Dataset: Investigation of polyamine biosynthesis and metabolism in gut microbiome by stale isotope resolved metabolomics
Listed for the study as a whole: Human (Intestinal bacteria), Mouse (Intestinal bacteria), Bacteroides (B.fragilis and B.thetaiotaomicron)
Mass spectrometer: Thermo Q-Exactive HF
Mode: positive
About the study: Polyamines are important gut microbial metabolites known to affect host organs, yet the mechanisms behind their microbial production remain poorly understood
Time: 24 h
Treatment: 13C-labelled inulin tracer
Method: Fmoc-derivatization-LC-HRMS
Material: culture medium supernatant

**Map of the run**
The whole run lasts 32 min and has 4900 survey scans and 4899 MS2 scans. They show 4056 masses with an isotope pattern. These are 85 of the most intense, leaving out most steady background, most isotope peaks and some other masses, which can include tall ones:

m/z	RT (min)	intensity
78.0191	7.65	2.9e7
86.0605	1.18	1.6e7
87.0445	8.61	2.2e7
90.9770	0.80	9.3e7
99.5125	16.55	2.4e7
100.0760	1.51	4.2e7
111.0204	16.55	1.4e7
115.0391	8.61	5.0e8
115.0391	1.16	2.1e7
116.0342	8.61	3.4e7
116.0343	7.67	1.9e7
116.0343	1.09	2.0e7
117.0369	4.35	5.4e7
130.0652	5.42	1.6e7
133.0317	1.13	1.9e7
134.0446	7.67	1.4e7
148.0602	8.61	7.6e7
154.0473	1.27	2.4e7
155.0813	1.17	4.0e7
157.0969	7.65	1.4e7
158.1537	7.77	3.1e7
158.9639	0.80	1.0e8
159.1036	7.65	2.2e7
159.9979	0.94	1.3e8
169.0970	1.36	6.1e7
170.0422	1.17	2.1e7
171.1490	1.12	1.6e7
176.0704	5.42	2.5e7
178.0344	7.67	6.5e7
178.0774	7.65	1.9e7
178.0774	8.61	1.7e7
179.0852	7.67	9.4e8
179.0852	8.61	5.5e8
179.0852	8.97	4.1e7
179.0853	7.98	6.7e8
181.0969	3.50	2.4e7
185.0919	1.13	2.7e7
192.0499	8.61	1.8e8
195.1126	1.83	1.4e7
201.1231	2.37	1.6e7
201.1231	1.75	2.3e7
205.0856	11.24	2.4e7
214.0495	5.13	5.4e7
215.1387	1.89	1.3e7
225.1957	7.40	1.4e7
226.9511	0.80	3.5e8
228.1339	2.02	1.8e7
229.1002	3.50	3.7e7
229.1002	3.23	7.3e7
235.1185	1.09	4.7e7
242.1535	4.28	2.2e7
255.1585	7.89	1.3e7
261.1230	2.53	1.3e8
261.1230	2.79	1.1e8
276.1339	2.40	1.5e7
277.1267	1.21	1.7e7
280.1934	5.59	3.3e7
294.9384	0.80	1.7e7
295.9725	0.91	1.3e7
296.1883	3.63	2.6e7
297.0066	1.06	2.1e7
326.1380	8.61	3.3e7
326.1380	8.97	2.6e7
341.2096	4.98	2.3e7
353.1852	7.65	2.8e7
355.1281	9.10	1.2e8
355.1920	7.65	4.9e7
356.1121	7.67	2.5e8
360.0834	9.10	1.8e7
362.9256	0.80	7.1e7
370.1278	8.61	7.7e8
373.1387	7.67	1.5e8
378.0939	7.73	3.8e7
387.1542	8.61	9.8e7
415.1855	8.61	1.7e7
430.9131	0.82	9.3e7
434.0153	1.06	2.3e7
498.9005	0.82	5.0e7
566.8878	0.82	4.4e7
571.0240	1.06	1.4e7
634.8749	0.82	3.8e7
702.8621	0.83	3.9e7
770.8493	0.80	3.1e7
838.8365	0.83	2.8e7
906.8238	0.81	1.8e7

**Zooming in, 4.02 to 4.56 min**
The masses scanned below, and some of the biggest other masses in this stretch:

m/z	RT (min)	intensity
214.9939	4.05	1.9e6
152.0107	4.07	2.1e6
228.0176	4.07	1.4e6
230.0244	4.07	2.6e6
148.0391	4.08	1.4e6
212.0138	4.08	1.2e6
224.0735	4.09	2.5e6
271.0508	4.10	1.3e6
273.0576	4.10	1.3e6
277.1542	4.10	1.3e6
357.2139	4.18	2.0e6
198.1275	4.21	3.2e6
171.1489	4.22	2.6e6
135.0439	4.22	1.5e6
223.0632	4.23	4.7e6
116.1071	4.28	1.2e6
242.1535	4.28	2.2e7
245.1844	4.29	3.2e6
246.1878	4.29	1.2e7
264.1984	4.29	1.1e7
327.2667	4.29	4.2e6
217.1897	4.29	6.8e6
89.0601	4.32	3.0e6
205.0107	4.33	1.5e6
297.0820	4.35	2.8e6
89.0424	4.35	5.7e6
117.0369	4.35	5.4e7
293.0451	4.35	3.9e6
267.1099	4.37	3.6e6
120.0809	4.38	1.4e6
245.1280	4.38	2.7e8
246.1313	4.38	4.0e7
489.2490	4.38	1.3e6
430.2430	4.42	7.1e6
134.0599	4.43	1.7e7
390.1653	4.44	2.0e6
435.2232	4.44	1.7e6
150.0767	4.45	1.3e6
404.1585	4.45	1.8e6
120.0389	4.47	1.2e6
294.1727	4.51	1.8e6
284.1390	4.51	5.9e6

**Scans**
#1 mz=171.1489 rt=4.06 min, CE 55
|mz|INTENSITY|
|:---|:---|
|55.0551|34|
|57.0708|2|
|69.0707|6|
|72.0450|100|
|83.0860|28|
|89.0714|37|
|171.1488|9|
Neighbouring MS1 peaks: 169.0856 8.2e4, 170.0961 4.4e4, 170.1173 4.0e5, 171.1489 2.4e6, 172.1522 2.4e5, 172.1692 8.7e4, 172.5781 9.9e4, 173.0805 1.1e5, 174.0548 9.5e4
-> C9H19N2O+; most likely C9H18N2O as [M+H]+. No structure assigned. Confidence 0.88.
Peak assignments:
- 55.0551: C4H7+
- 69.0707: C5H9+
- 72.0450: C3H6NO+ (C6H13N lost)
- 83.0860: C6H11+ (C3H8N2O lost)
- 89.0714: C3H9N2O+ (C6H10 lost)
- 171.1488: precursor
Chance of each structure for C9H18N2O [M+H]+:
- 3-Cyclohexyl-1,1-dimethylurea, CN(C)C(=O)NC1CCCCC1: 27%
- other: 73%

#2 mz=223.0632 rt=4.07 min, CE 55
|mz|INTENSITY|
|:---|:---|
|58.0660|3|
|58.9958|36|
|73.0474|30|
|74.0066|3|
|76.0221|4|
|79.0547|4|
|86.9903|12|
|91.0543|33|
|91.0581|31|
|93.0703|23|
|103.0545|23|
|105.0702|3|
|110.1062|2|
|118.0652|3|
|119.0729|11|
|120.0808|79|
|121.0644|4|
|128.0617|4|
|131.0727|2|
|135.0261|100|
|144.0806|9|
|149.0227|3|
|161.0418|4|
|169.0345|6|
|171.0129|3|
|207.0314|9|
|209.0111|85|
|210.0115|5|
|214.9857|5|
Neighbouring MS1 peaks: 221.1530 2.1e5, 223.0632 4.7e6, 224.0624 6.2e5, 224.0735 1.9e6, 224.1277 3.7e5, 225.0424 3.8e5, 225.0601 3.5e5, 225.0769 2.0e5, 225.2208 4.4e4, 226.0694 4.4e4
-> Small ions: 144.0806 C10H10N+, 120.0808 C8H10N+, 103.0545 C8H7+, 93.0703 C7H9+, 91.0543 C7H7+. No confident formula. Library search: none.

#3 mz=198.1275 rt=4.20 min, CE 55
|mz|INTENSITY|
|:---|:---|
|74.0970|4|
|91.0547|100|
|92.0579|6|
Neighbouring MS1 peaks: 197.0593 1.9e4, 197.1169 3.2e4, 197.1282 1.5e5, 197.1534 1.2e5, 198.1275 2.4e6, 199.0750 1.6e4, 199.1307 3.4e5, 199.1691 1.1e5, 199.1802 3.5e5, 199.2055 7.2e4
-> The ion is C14H16N+. Confidence 1.00. Likely class: Benzene and substituted derivatives.
Peak assignments:
- 91.0547: C7H7+

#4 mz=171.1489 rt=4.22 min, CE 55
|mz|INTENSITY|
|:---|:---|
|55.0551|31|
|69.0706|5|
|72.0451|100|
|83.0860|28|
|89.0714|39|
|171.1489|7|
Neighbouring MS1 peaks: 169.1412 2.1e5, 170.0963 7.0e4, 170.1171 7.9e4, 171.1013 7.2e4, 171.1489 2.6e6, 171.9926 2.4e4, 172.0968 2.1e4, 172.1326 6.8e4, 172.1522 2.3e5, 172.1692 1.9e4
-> C9H19N2O+; most likely C9H18N2O as [M+H]+. No structure assigned. Confidence 0.88.
Peak assignments:
- 55.0551: C4H7+
- 69.0706: C5H9+
- 72.0451: C3H6NO+ (C6H13N lost)
- 83.0860: C6H11+ (C3H8N2O lost)
- 89.0714: C3H9N2O+ (C6H10 lost)
- 171.1489: precursor
Chance of each structure for C9H18N2O [M+H]+:
- 3-Cyclohexyl-1,1-dimethylurea, CN(C)C(=O)NC1CCCCC1: 27%
- other: 73%

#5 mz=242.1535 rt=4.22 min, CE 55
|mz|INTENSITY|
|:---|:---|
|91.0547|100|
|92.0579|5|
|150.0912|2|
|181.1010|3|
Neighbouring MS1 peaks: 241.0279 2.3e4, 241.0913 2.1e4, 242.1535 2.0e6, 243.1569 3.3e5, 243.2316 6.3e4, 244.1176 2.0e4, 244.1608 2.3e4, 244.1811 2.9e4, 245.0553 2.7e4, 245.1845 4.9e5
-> The ion is C16H20NO+. Confidence 1.00. Likely class: Benzene and substituted derivatives.
Peak assignments:
- 91.0547: C7H7+

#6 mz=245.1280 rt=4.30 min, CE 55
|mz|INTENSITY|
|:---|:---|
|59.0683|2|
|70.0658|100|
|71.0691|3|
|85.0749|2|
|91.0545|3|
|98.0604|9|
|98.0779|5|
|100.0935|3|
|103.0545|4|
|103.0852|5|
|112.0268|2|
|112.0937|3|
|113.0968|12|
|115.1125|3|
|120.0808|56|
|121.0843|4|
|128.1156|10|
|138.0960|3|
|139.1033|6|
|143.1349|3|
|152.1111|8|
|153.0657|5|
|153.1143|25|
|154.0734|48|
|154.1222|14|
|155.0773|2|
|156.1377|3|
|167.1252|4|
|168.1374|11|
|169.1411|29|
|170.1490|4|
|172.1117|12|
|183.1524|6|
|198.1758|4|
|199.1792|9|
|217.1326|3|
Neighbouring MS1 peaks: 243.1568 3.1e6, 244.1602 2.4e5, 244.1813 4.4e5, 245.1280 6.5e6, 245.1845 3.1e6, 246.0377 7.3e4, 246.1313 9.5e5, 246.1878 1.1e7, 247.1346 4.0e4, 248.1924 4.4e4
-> Tentatively cyclo(L-Phe-D-Pro), O=C1NC(Cc2ccccc2)C(=O)N2CCCC12 or a related isomer (C14H16N2O2, [M+H]+). Confidence 0.56. Likely class: Carboxylic acids and derivatives.
Peak assignments:
- 70.0658: C4H8N+
- 98.0604: C5H8NO+
- 113.0968: C7H13O+
- 120.0808: C8H10N+
- 153.0657: C7H9N2O2+ (C7H8 lost)
- 154.0734: C7H10N2O2+•
- 172.1117: C12H14N+ (C2H3NO2 lost)

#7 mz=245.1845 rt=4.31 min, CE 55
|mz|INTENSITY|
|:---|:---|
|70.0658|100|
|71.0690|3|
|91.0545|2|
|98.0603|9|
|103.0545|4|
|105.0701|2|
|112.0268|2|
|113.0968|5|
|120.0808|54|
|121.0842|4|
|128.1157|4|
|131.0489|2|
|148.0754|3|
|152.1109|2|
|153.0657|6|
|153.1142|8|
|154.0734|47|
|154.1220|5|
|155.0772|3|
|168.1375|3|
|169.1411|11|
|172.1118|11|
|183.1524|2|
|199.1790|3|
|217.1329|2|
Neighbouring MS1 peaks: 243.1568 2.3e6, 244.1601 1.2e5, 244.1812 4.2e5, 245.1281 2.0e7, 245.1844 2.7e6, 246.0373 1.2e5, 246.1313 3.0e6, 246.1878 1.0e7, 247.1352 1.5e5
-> Small ions: 98.0603 C5H8NO+. No confident formula. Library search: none. The spectrum may be mixed.

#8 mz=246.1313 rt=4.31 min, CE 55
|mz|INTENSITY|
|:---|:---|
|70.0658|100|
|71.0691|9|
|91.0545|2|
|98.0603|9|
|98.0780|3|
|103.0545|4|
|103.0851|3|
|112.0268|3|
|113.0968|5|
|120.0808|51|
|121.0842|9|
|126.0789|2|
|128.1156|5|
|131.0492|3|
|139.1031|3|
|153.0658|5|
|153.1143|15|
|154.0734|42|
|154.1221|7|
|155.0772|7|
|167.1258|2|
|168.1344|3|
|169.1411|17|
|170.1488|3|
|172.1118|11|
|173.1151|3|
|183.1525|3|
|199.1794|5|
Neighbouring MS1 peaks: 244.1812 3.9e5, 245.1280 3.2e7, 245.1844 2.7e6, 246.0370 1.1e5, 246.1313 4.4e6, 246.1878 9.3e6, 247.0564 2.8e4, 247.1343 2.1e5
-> Tentatively cyclo(L-Phe-D-Pro), O=C1NC(Cc2ccccc2)C(=O)N2CCCC12 or a related isomer (C14H16N2O2, [M+H]+). The selected precursor is its M+1 isotope peak. Confidence 0.52. The spectrum may be mixed.

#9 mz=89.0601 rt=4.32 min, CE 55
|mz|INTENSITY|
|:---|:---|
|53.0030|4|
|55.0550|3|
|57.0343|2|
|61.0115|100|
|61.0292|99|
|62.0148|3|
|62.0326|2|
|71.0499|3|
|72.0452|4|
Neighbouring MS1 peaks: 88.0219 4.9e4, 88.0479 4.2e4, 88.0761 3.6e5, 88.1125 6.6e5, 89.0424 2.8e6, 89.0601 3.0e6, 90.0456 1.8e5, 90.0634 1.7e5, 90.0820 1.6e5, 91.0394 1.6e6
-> The ion is C4H9O2+.

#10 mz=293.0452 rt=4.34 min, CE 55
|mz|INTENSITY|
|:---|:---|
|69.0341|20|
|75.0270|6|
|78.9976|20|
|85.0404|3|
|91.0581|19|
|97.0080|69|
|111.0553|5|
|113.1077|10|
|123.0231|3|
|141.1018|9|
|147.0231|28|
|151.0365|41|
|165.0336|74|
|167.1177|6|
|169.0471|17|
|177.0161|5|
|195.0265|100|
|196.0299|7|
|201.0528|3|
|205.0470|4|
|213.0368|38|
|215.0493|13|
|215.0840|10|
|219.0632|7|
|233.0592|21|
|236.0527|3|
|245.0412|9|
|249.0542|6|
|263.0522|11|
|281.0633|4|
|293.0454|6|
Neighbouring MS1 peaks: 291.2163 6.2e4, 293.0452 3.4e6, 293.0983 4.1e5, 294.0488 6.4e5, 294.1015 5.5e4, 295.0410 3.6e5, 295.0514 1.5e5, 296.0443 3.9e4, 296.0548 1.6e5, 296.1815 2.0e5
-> No confident formula. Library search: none.

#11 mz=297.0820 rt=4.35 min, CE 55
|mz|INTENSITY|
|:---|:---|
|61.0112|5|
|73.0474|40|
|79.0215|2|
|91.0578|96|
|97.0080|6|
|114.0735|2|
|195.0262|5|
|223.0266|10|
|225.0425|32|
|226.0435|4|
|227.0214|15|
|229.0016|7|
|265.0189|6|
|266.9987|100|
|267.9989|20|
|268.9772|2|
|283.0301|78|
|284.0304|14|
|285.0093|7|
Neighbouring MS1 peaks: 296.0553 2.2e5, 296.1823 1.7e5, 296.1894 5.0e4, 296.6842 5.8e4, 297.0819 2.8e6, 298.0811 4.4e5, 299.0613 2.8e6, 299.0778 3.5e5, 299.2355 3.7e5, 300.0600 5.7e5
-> Reads as siloxane background ion. Confidence 0.95.

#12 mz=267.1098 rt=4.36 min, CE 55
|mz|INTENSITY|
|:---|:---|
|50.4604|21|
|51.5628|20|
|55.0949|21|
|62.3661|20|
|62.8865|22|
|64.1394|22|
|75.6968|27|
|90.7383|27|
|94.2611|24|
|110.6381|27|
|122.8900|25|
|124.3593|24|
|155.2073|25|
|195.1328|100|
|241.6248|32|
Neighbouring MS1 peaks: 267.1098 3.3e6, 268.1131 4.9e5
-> Appears at about the same time as scan 6, and together they fit one molecule, C14H16N2O2, as [M+H]+ there and [M+Na]+ here. The ion is then C14H16N2NaO2+.

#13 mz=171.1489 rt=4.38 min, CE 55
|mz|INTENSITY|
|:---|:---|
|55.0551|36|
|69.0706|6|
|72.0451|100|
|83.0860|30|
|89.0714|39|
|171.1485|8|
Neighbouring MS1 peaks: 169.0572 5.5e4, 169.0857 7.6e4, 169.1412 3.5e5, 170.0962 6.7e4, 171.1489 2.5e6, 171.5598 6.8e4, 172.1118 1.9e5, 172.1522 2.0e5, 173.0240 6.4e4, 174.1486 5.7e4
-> C9H19N2O+; most likely C9H18N2O as [M+H]+. No structure assigned. Confidence 0.88.
Peak assignments:
- 55.0551: C4H7+
- 69.0706: C5H9+
- 72.0451: C3H6NO+ (C6H13N lost)
- 83.0860: C6H11+ (C3H8N2O lost)
- 89.0714: C3H9N2O+ (C6H10 lost)
- 171.1485: precursor
Chance of each structure for C9H18N2O [M+H]+:
- 3-Cyclohexyl-1,1-dimethylurea, CN(C)C(=O)NC1CCCCC1: 27%
- other: 73%

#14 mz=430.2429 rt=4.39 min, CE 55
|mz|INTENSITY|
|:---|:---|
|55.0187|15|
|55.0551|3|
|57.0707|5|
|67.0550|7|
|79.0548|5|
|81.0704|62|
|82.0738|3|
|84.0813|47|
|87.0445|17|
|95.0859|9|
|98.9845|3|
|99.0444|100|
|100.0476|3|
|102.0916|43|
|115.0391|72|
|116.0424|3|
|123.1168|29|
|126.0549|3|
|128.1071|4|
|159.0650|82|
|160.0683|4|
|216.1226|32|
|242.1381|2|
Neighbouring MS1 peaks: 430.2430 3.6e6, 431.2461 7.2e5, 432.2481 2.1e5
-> Likely COC(=O)CCC(=O)OCCN1C(C)(C)CC(OC(=O)CCC(=O)OC)CC1(C)C (C21H35NO8, [M+H]+). Confidence 0.74.
Peak assignments:
- 55.0187: C3H3O+
- 57.0707: C4H9+
- 67.0550: C5H7+
- 79.0548: C6H7+
- 81.0704: C6H9+
- 84.0813: C5H10N+ tetrahydropyridinium (piperidine type)
- 87.0445: C4H7O2+
- 95.0859: C7H11+
- 99.0444: C5H7O2+
- 102.0916: C5H12NO+
- 115.0391: C5H7O3+
- 123.1168: C9H15+
- 159.0650: C7H11O4+
- 216.1226: C10H18NO4+
Chance of each structure for C21H35NO8 [M+H]+:
- COC(=O)CCC(=O)OCCN1C(C)(C)CC(OC(=O)CCC(=O)OC)CC1(C)C: 74%
- other: 26%

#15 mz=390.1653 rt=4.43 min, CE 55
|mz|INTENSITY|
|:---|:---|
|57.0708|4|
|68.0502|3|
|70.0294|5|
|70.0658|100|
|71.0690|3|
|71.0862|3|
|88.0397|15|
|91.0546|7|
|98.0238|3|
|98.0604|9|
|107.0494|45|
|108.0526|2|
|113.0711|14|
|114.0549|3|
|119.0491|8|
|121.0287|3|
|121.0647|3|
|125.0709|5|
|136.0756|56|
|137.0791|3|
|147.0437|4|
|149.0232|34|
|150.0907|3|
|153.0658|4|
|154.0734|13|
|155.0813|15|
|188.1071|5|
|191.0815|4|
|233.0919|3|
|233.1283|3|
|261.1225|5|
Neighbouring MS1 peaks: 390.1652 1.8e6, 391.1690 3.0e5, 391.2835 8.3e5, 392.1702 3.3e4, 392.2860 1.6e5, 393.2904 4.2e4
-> C19H24N3O6+; most likely C19H23N3O6 as [M+H]+. No structure assigned. Confidence 0.93.
Peak assignments:
- 70.0294: C3H4NO+
- 70.0658: C4H8N+
- 88.0397: C3H6NO2+
- 91.0546: C7H7+
- 98.0604: C5H8NO+
- 107.0494: C7H7O+
- 113.0711: C5H9N2O+
- 119.0491: C8H7O+
- 125.0709: C6H9N2O+
- 136.0756: C8H10NO+
- 147.0437: C9H7O2+
- 149.0232: C8H5O3+
- 154.0734: C7H10N2O2+•
- 155.0813: C7H11N2O2+
- 188.1071: C12H14NO+
- 191.0815: C10H11N2O2+

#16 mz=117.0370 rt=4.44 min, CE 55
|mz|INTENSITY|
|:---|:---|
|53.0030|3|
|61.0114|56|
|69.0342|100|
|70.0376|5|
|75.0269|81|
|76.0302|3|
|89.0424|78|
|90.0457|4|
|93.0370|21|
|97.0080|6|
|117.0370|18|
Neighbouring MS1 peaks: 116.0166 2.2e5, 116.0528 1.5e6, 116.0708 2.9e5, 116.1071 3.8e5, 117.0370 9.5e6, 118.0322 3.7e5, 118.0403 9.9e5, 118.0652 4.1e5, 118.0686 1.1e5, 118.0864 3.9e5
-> The ion is C5H9OS+. Confidence 1.00.
Peak assignments:
- 61.0114: C2H5S+ (C3H4O lost)
- 69.0342: C4H5O+ (CH4S lost)
- 75.0269: C3H7S+ (C2H2O lost)
- 89.0424: C4H9S+ (CO lost)
- 117.0370: precursor
Chance of each structure for C5H8OS [M+H]+:
- 3-methylsulfanylbut-2-enal, CSC(C)=CC=O: 23%
- CSC=C(C)C=O (in silico): 12%
- 2-methylsulfanylbut-2-enal, CC=C(C=O)SC: 9%
- S-methyl 2-methylprop-2-enethioate, C=C(C)C(=O)SC: 4%
- other: 52%

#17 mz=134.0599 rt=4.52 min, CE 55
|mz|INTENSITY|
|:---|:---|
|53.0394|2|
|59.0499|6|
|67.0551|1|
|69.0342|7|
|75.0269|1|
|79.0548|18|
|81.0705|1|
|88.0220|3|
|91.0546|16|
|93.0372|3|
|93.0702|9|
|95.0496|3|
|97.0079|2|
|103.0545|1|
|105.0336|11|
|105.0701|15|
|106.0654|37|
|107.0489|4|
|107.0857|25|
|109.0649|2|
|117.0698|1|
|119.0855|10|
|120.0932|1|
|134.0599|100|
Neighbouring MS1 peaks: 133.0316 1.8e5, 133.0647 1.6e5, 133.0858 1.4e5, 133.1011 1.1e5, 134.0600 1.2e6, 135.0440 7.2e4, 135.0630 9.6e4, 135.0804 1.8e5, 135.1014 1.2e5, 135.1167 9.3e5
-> C8H8NO+; most likely C8H7NO as [M+H]+. No structure assigned. Confidence 0.75.
Peak assignments:
- 53.0394: C4H5+ (C4H3NO lost)
- 69.0342: C4H5O+ (C4H3N lost)
- 79.0548: C6H7+ (C2HNO lost)
- 91.0546: C7H7+ (HNCO lost)
- 95.0496: C6H7O+ (C2HN lost)
- 105.0336: C7H5O+ (CH3N lost)
- 106.0654: C7H8N+ (CO lost)
- 107.0489: C7H7O+ (HCN lost)
- 134.0599: precursor

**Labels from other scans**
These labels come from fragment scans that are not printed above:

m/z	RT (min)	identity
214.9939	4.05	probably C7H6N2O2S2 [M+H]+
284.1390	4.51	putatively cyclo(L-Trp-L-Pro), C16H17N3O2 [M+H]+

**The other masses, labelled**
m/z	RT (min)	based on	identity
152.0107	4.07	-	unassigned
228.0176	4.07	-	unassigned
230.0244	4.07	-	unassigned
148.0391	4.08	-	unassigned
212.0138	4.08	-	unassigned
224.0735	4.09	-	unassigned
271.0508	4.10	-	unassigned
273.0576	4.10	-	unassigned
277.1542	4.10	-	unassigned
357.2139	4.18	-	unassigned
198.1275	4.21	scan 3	C14H16N+
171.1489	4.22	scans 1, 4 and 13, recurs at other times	probably C9H18N2O [M+H]+ (perhaps background, or a peak's tail)
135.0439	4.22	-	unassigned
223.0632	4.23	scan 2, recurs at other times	unassigned (perhaps background, or a peak's tail)
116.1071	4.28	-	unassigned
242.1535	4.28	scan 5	C16H20NO+
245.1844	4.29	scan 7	unassigned
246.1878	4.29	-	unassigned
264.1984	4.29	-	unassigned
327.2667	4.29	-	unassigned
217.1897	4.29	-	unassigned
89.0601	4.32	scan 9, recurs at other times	probably C4H9O2+ (perhaps background, or a peak's tail)
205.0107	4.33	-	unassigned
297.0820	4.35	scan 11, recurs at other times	probably a siloxane background ion (perhaps background, or a peak's tail)
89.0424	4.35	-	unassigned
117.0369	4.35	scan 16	C5H9OS+
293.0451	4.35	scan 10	unassigned
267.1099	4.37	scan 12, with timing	probably [M+Na]+ of the molecule that gives 245.1280 (tentatively cyclo(L-Phe-D-Pro) or an isomer)
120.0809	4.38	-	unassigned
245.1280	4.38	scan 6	tentatively cyclo(L-Phe-D-Pro) or an isomer, C14H16N2O2 [M+H]+
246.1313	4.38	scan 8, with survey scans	probably an isotope peak of 245.1280
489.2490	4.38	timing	probably [2M+H]+ of the molecule that gives 245.1280 (tentatively cyclo(L-Phe-D-Pro) or an isomer)
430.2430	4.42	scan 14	likely COC(=O)CCC(=O)OCCN1C(C)(C)CC(OC(=O)CCC(=O)OC)CC1(C)C, C21H35NO8 [M+H]+, usually a lab contaminant
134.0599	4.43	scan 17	probably C8H7NO [M+H]+
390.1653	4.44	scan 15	probably C19H23N3O6 [M+H]+
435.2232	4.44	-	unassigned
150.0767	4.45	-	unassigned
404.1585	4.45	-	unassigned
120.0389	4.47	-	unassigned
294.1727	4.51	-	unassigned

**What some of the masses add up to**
- At 4.38 min, 3 masses probably come from one molecule, tentatively cyclo(L-Phe-D-Pro) or an isomer (C14H16N2O2): 245.1280 [M+H]+, 267.1099 [M+Na]+ and 489.2490 [2M+H]+.